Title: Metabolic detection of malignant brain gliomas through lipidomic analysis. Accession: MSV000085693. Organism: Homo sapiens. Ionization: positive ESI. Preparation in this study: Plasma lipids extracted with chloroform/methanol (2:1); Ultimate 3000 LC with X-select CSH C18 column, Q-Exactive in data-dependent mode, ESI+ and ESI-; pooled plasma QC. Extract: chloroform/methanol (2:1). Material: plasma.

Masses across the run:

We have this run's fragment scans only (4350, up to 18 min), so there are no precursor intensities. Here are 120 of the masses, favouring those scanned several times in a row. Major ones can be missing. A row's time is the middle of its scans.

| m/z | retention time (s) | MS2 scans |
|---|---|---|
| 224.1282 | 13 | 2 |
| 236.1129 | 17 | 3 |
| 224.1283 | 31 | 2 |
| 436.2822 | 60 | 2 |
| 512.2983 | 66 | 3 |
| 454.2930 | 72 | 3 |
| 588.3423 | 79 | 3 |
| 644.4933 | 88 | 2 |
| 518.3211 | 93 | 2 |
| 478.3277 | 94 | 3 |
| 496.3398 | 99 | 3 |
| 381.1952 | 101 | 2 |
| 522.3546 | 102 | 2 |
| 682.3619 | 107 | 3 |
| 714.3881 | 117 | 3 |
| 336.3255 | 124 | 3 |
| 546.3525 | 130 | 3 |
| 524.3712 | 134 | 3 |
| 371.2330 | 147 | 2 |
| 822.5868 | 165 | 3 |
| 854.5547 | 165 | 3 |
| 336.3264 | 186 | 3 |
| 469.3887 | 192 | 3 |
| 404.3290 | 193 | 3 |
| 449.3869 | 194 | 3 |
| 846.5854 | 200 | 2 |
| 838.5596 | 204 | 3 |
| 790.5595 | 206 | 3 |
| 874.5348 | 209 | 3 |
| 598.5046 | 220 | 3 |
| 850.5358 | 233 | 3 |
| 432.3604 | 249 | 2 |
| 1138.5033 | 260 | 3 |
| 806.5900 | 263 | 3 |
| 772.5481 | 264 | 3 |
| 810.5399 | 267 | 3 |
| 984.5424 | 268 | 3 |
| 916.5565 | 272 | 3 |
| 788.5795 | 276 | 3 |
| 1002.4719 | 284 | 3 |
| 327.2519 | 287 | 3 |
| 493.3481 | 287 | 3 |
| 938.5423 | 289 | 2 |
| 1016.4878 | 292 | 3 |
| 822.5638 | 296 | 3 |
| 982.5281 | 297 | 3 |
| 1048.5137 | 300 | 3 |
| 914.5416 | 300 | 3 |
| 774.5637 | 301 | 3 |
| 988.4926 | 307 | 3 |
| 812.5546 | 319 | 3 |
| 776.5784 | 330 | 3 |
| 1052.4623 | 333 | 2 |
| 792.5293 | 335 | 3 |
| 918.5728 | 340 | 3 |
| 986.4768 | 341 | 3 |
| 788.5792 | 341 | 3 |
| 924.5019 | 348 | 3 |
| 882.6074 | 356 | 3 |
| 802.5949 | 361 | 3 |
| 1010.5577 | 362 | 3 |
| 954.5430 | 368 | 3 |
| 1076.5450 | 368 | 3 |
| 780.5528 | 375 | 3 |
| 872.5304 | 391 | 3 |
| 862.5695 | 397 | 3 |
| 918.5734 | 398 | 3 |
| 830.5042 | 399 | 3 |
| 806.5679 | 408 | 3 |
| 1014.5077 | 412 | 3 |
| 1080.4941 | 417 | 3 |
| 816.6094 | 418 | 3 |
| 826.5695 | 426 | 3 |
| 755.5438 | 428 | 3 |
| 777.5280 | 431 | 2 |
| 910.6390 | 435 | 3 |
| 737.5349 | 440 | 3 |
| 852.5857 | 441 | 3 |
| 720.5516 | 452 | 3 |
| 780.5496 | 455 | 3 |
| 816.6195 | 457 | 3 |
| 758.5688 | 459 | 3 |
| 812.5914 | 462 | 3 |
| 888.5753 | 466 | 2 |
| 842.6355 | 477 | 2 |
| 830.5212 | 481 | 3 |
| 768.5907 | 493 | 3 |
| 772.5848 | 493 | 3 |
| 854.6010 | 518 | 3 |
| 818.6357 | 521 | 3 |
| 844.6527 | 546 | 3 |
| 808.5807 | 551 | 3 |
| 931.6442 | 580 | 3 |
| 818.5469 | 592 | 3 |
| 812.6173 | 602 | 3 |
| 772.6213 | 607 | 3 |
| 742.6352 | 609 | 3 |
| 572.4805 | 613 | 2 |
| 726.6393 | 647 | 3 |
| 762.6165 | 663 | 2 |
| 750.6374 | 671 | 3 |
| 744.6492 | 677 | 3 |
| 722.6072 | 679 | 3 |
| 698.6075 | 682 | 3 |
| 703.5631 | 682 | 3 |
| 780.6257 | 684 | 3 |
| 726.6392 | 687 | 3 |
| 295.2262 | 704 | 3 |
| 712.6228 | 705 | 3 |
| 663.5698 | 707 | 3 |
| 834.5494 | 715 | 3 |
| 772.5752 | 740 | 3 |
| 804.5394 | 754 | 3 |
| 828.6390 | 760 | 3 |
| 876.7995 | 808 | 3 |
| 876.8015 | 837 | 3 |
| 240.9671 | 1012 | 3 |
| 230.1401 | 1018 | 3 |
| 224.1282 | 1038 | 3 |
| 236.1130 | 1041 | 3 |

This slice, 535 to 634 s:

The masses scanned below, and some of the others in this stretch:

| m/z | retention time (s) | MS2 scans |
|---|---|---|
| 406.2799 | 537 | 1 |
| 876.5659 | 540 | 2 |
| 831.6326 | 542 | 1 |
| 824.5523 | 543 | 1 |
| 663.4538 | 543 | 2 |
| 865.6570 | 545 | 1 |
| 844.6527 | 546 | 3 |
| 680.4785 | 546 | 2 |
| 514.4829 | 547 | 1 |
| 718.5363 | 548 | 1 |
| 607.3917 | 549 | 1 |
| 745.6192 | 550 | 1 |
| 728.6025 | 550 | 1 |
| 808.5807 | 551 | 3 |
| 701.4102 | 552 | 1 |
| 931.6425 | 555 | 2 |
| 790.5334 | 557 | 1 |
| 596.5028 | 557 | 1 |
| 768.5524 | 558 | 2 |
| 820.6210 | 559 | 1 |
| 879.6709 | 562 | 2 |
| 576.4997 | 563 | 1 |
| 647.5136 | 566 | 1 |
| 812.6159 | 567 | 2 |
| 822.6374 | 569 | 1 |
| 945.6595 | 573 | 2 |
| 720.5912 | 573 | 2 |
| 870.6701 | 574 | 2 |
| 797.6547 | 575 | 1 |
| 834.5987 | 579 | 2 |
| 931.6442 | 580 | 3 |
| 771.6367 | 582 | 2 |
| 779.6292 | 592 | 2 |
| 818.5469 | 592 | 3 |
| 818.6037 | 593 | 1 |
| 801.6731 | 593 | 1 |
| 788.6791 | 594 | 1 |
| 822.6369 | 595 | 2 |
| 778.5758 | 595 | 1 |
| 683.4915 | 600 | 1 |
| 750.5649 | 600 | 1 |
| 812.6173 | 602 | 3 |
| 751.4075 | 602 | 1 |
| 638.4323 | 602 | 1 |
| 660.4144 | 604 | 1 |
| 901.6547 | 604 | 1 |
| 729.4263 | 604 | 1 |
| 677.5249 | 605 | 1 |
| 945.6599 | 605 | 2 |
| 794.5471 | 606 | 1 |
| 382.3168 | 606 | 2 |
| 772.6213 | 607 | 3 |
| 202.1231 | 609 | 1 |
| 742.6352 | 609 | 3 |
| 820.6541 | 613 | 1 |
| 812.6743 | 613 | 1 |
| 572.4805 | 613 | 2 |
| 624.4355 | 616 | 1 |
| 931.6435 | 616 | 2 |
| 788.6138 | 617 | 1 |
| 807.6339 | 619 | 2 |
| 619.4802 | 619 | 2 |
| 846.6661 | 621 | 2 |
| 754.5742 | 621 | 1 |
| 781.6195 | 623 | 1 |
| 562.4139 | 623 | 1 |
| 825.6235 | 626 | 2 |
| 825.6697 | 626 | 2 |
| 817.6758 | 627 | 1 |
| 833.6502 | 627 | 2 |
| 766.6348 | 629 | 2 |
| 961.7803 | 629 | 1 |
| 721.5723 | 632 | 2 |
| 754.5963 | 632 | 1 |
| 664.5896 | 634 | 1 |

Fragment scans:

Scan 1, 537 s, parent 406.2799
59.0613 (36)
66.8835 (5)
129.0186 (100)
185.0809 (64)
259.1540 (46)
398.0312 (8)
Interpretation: C20H40NO7+; most likely C20H36O7 as [M+NH4]+. No structure assigned. Class: Carboxylic acids and derivatives.
Ranked candidates for C20H36O7 [M+NH4]+: CCCCCCOC(=O)C(O)(CC(=O)OCCCC)CC(=O)OCCCC, p=0.28; CCCCCCOC(=O)CC(O)(CC(=O)OCCCC)C(=O)OCCCC (in silico), p=0.15; tributyl 2-ethoxypropane-1,2,3-tricarboxylate, CCCCOC(=O)CC(CC(=O)OCCCC)(OCC)C(=O)OCCCC, p=0.04; other, p=0.53
Assigned peaks: 129.0186 C5H5O4+; 185.0809 C9H13O4+; 259.1540 C13H23O5+

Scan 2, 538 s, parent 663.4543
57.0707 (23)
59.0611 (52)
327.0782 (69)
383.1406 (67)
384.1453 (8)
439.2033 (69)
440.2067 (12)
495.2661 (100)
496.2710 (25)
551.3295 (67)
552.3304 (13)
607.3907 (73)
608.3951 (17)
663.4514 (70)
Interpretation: Level 3: C42H63O4P | [M+H]+ | Tris(2,4-di-tert-butylphenyl)phosphate or isomer | CC(C)(C)c1ccc(OP(=O)(Oc2ccc(C(C)(C)C)cc2C(C)(C)C)Oc2ccc(C(C)(C)C)cc2C(C)(C)C)c(C(C)(C)C)c1. Belongs to Organic acids and derivatives / Organic phosphoric acids and derivatives.
Assigned peaks: 327.0782 C18H16O4P+; 383.1406 C22H24O4P+; 439.2033 C26H32O4P+; 495.2661 C30H40O4P+; 551.3295 C34H48O4P+; 607.3907 C38H56O4P+; 663.4514 C42H64O4P+ precursor

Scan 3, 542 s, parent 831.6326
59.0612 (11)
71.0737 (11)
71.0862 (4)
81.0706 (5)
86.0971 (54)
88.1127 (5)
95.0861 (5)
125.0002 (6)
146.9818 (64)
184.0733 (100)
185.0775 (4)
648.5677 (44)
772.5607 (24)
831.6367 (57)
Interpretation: Ion formula C47H89N2NaO6P+; adduct and structure open. Class: Sphingolipids.
Assigned peaks: 59.0612 C2H7N2+; 81.0706 C6H9+; 86.0971 C5H12N+; 88.1127 C5H14N+; 95.0861 C7H11+; 772.5607 C44H80NNaO6P+; 831.6367 C47H89N2NaO6P+ precursor

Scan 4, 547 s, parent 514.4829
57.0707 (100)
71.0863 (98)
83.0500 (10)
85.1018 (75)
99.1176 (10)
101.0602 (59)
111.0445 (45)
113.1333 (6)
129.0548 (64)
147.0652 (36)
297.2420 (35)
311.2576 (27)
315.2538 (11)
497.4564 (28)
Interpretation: C31H64NO4+; most likely C31H60O4 as [M+NH4]+. No structure assigned. Class: Fatty Acyls.
Ranked candidates for C31H60O4 [M+NH4]+: 1-O-dodecyl 6-O-tridecyl hexanedioate, CCCCCCCCCCCCCOC(=O)CCCCC(=O)OCCCCCCCCCCCC, p=0.11; CC(C)CCCCCCCCCCOC(=O)CCCCC(=O)OCCCCCCCCCC(C)C (in silico), p=0.04; other, p=0.85
Assigned peaks: 57.0707 C4H9+; 71.0863 C5H11+; 83.0500 C5H7O+; 85.1018 C6H13+; 99.1176 C7H15+; 101.0602 C5H9O2+; 111.0445 C6H7O2+; 113.1333 C8H17+; 129.0548 C6H9O3+; 147.0652 C6H11O4+; 315.2538 C18H35O4+; 497.4564 C31H61O4+

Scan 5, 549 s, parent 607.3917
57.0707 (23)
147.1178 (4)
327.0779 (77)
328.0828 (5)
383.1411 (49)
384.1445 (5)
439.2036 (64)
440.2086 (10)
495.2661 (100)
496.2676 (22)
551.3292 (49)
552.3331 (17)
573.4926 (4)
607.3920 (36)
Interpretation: C38H56O4P+; most likely C38H55O4P as [M+H]+. No structure assigned. Class: Organic phosphoric acids and derivatives.
Ranked candidates for C38H55O4P [M+H]+: CC(C)(C)c1ccc(OP(=O)(Oc2ccc(C(C)(C)C)cc2C(C)(C)C)Oc2ccc(C(C)(C)C)cc2C(C)(C)C)cc1 (in silico), p=0.15; (2-tert-butylphenyl) bis(2,4-ditert-butylphenyl) phosphate, CC(C)(C)c1ccc(OP(=O)(Oc2ccccc2C(C)(C)C)Oc2ccc(C(C)(C)C)cc2C(C)(C)C)c(C(C)(C)C)c1, p=0.14; other, p=0.71
Assigned peaks: 57.0707 C4H9+; 327.0779 C18H16O4P+; 383.1411 C22H24O4P+; 439.2036 C26H32O4P+; 495.2661 C30H40O4P+; 551.3292 C34H48O4P+; 607.3920 C38H56O4P+ precursor

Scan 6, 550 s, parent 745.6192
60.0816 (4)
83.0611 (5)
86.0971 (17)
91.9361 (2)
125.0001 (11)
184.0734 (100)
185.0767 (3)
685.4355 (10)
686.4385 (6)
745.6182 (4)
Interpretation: Lipid: SM 37:1;O2 (C42H85N2O6P, [M+H]+).
Assigned peaks: 60.0816 C3H10N+; 83.0611 C4H7N2+; 86.0971 C5H12N+; 125.0001 C2H6O4P+; 745.6182 C42H86N2O6P+ precursor

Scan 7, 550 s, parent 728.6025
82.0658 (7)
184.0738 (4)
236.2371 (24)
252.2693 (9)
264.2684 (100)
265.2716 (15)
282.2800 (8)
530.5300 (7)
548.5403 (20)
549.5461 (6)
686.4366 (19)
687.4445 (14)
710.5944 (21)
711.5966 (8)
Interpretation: Lipid: HexCer 18:1;O2/18:0 (C42H81NO8, [M+H]+).
Assigned peaks: 82.0658 C5H8N+; 236.2371 C16H30N+; 252.2693 C17H34N+; 264.2684 C18H34N+; 282.2800 C18H36NO+; 530.5300 C36H68NO+; 548.5403 C36H70NO2+; 710.5944 C42H80NO7+

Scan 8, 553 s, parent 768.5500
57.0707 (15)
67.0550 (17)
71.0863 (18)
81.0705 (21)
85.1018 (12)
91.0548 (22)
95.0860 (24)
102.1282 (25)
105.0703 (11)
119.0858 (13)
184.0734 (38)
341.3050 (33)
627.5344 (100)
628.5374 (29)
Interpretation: Ion formula C43H79NO8P+; adduct and structure open. Class: Glycerophospholipids.
Assigned peaks: 57.0707 C4H9+; 67.0550 C5H7+; 71.0863 C5H11+; 81.0705 C6H9+; 85.1018 C6H13+; 91.0548 C7H7+; 95.0860 C7H11+; 102.1282 C6H16N+; 105.0703 C8H9+; 119.0858 C9H11+; 341.3050 C21H41O3+; 627.5344 C41H71O4+

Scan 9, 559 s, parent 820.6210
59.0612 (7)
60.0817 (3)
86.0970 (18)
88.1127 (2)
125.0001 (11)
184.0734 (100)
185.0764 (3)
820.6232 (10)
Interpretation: ether phosphatidylcholine; PC O-40:6; C48H86NO7P; [M+H]+.
Assigned peaks: 86.0970 C5H12N+; 125.0001 C2H6O4P+; 820.6232 C48H87NO7P+ precursor

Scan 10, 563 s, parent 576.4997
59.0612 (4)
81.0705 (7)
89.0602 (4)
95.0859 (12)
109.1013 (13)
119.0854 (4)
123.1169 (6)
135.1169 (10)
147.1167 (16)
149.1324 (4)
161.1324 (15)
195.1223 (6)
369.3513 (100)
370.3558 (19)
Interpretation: C36H66NO4+; most likely C36H62O4 as [M+NH4]+. No structure assigned. Class: Steroids and steroid derivatives.
Ranked candidates for C36H62O4 [M+NH4]+: CC(C)CCCC(C)C1CCC2C3CC=C4CC(OC(=O)OCCCCCCCCO)CCC4(C)C3CCC12C, p=0.06; CC(C)CCCC(C)C1CCC2C3CC=C4CC(OCCCC(=O)OC(C)(C)CCO)CCC4(C)C3CCC12C, p=0.03; CCCCOCCOCCC(=O)OC1CCC2(C)C(=CCC3C2CCC2(C)C(C(C)CCCC(C)C)CCC32)C1 (in silico), p=0.03; other, p=0.88
Assigned peaks: 81.0705 C6H9+; 95.0859 C7H11+; 109.1013 C8H13+; 123.1169 C9H15+; 135.1169 C10H15+; 147.1167 C11H15+; 161.1324 C12H17+; 369.3513 C27H45+

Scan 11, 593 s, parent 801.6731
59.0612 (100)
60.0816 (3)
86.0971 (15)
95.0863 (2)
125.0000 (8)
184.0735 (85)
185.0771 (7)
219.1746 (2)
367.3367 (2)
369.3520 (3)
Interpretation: Small ions: 86.0971 C5H12N+, 59.0612 C2H7N2+. No confident formula. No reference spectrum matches.

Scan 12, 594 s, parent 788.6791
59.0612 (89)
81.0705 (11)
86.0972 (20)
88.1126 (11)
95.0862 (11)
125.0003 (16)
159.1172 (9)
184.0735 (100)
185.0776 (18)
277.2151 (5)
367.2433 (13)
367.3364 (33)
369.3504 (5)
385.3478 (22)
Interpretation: Small ions: 159.1172 C12H15+, 95.0862 C7H11+, 88.1126 C5H14N+, 86.0972 C5H12N+, 81.0705 C6H9+, 59.0612 C2H7N2+. No confident formula. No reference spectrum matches.

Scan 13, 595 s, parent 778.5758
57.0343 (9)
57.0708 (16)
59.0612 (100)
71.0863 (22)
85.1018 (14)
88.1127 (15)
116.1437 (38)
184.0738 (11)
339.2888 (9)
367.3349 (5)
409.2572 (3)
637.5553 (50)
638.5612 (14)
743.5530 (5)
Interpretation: Tentative composition C45H81NO7P+.

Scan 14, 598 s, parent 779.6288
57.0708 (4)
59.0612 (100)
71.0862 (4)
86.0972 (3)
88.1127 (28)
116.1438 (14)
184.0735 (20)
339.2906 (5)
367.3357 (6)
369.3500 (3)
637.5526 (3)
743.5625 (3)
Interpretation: Small ions: 116.1438 C7H18N+, 88.1127 C5H14N+, 59.0612 C2H7N2+. No confident formula. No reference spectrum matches.

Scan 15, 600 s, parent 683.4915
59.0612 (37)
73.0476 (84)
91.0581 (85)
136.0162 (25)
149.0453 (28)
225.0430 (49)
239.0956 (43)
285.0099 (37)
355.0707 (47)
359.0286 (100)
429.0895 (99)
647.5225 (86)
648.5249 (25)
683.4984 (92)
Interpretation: Reads as siloxane background ion.

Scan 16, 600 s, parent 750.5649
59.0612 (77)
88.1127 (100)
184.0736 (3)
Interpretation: Tentatively the lipid PS O-34:0 (C40H80NO9P, [M+H]+).
Assigned peaks: 88.1127 C5H14N+

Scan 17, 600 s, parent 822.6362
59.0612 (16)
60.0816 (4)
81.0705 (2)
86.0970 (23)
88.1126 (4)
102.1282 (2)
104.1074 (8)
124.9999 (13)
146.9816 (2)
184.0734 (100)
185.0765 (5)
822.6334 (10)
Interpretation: Likely the lipid PC O-40:5 (C48H88NO7P, [M+H]+).
Assigned peaks: 60.0816 C3H10N+; 86.0970 C5H12N+; 104.1074 C5H14NO+; 124.9999 C2H6O4P+; 822.6334 C48H89NO7P+ precursor

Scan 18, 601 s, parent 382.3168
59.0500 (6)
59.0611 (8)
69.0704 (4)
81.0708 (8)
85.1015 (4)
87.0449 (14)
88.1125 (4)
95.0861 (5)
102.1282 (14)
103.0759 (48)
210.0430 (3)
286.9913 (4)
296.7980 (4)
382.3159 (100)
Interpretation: Small ions: 102.1282 C6H16N+, 95.0861 C7H11+, 88.1125 C5H14N+, 87.0449 C4H7O2+, 85.1015 C6H13+, 81.0708 C6H9+, 69.0704 C5H9+, 59.0611 C2H7N2+, 59.0500 C3H7O+. Formula candidates: C20H40N5O2+ 0.41. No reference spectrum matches.

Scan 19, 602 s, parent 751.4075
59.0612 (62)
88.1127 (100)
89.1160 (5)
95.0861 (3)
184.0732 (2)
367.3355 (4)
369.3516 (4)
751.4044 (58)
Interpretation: Small ions: 88.1127 C5H14N+, 59.0612 C2H7N2+. No confident formula. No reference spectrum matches.

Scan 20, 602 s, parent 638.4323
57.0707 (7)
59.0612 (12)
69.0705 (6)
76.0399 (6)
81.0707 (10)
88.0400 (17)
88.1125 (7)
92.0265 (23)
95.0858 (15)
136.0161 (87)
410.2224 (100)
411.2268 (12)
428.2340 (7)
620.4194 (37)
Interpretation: Small ions: 95.0858 C7H11+, 88.1125 C5H14N+, 88.0400 C3H6NO2+, 81.0707 C6H9+, 76.0399 C2H6NO2+, 69.0705 C5H9+, 59.0612 C2H7N2+, 57.0707 C4H9+. No confident formula. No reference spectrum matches.

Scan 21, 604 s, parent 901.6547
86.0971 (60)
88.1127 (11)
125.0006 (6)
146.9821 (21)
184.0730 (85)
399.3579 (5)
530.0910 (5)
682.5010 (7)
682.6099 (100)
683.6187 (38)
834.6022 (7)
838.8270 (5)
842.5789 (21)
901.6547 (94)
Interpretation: Small ions: 88.1127 C5H14N+, 86.0971 C5H12N+. No confident formula. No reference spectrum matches.

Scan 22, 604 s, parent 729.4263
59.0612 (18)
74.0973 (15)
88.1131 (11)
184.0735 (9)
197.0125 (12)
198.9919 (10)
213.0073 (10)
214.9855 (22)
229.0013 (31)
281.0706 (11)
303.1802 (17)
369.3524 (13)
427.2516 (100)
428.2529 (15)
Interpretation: Small ions: 88.1131 C5H14N+, 74.0973 C4H12N+, 59.0612 C2H7N2+. No confident formula. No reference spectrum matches.

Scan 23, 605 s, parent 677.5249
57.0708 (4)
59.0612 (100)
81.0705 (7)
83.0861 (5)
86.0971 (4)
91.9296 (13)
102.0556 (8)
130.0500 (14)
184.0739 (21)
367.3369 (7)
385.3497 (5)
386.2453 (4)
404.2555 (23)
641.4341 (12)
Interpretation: Small ions: 102.0556 C4H8NO2+, 81.0705 C6H9+, 59.0612 C2H7N2+. No confident formula. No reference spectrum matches.

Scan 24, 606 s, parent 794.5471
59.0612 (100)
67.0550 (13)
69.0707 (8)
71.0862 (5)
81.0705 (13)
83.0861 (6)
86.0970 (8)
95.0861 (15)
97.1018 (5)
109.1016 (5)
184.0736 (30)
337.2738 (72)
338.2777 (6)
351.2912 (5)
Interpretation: Small ions: 95.0861 C7H11+, 86.0970 C5H12N+, 83.0861 C6H11+, 81.0705 C6H9+, 71.0862 C5H11+, 69.0707 C5H9+, 67.0550 C5H7+, 59.0612 C2H7N2+. No confident formula. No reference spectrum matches.

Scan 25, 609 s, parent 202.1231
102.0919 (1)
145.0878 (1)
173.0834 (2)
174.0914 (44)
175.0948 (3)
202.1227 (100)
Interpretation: Tentatively 6-ethoxy-2,4-dimethylquinoline, CCOc1ccc2nc(C)cc(C)c2c1 (C13H15NO, [M+H]+).
Ranked candidates for C13H15NO [M+H]+: 6-ethoxy-2,4-dimethylquinoline, CCOc1ccc2nc(C)cc(C)c2c1, p=0.66; other, p=0.34
Assigned peaks: 174.0914 C11H12NO+; 202.1227 C13H16NO+ precursor

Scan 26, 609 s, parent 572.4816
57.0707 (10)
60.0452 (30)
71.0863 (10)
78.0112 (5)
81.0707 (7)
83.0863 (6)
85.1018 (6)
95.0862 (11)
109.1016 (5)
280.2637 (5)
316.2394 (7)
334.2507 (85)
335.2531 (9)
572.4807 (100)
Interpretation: Small ions: 109.1016 C8H13+, 95.0862 C7H11+, 85.1018 C6H13+, 83.0863 C6H11+, 81.0707 C6H9+, 71.0863 C5H11+, 60.0452 C2H6NO+, 57.0707 C4H9+. Formula candidates: C33H67NO4P+ 0.09. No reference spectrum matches.

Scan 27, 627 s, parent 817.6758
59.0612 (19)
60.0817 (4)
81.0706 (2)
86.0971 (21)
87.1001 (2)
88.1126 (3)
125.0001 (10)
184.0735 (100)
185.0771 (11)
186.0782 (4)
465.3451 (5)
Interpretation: Small ions: 86.0971 C5H12N+, 59.0612 C2H7N2+. No confident formula. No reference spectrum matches.

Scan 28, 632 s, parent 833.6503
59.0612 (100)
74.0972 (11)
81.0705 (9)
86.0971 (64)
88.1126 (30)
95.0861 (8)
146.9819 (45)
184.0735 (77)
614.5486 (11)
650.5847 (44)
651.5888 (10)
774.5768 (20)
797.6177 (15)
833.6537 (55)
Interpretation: C47H91N2NaO6P+; most likely C47H91N2O6P as [M+Na]+. No structure assigned. Class: Sphingolipids.
Assigned peaks: 59.0612 C2H7N2+; 74.0972 C4H12N+; 81.0705 C6H9+; 86.0971 C5H12N+; 88.1126 C5H14N+; 95.0861 C7H11+; 774.5768 C44H82NNaO6P+; 833.6537 C47H91N2NaO6P+ precursor

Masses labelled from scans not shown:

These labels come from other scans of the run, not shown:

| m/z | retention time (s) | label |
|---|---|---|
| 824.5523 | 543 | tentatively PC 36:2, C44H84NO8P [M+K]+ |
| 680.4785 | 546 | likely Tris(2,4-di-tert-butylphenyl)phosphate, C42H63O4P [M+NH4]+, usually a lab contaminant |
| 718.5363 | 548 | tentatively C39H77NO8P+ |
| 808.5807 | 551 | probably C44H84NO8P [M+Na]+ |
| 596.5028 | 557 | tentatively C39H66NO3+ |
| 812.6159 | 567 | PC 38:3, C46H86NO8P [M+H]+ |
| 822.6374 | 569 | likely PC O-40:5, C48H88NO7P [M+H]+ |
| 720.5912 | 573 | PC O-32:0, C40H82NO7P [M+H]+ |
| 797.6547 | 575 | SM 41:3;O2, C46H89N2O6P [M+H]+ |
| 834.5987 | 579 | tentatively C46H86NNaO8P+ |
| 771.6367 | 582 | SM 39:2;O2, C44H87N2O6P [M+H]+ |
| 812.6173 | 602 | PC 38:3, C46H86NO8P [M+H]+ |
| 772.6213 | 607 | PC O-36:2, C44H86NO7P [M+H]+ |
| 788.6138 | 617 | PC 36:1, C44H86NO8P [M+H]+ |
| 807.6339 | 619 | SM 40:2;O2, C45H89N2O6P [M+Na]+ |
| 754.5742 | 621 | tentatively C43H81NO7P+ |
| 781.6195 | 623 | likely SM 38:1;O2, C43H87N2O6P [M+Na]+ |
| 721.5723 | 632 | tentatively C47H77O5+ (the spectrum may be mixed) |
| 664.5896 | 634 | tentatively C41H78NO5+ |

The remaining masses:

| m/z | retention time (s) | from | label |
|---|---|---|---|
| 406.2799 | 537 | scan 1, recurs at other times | probably C20H36O7 [M+NH4]+ (perhaps background, or a peak's tail) |
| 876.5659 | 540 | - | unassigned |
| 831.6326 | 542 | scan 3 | C47H89N2NaO6P+ |
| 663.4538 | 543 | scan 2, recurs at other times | tentatively Tris(2,4-di-tert-butylphenyl)phosphate or an isomer, C42H63O4P [M+H]+, usually a lab contaminant (perhaps background, or a peak's tail) |
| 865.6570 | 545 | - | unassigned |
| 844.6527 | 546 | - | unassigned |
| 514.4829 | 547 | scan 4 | probably C31H60O4 [M+NH4]+ |
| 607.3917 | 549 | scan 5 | probably C38H55O4P [M+H]+ |
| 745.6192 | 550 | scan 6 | SM 37:1;O2, C42H85N2O6P [M+H]+ |
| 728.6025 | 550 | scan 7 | HexCer 18:1;O2/18:0, C42H81NO8 [M+H]+ |
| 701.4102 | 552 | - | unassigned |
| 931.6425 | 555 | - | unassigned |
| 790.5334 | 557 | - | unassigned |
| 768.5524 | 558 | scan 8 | C43H79NO8P+ |
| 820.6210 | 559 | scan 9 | PC O-40:6, C48H86NO7P [M+H]+ |
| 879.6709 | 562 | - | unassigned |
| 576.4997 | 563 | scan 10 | probably C36H62O4 [M+NH4]+ |
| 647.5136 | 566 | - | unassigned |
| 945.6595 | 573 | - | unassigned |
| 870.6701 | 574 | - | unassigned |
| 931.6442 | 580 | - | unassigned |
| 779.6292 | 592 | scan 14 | unassigned |
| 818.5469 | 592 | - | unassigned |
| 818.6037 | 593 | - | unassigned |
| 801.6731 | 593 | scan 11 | unassigned |
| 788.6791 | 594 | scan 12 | unassigned |
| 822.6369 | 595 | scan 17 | likely PC O-40:5, C48H88NO7P [M+H]+ |
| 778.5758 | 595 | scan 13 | tentatively C45H81NO7P+ |
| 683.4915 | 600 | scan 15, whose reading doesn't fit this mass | unassigned |
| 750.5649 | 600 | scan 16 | tentatively PS O-34:0, C40H80NO9P [M+H]+ |
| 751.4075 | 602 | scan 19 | unassigned |
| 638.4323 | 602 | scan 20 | unassigned |
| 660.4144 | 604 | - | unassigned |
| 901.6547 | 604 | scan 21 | unassigned |
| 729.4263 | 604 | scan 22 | unassigned |
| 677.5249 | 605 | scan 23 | unassigned |
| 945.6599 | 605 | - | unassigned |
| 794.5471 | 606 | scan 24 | unassigned |
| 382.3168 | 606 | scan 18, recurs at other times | unassigned (perhaps background, or a peak's tail) |
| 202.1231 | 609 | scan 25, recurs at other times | tentatively 6-ethoxy-2,4-dimethylquinoline, C13H15NO [M+H]+ (perhaps background, or a peak's tail) |
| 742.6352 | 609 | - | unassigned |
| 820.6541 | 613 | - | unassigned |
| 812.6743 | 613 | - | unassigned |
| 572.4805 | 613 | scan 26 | unassigned |
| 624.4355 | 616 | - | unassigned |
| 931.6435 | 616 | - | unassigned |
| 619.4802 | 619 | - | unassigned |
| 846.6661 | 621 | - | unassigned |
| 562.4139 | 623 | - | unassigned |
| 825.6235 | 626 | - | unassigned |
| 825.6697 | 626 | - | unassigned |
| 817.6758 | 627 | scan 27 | unassigned |
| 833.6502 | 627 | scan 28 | probably C47H91N2O6P [M+Na]+ |
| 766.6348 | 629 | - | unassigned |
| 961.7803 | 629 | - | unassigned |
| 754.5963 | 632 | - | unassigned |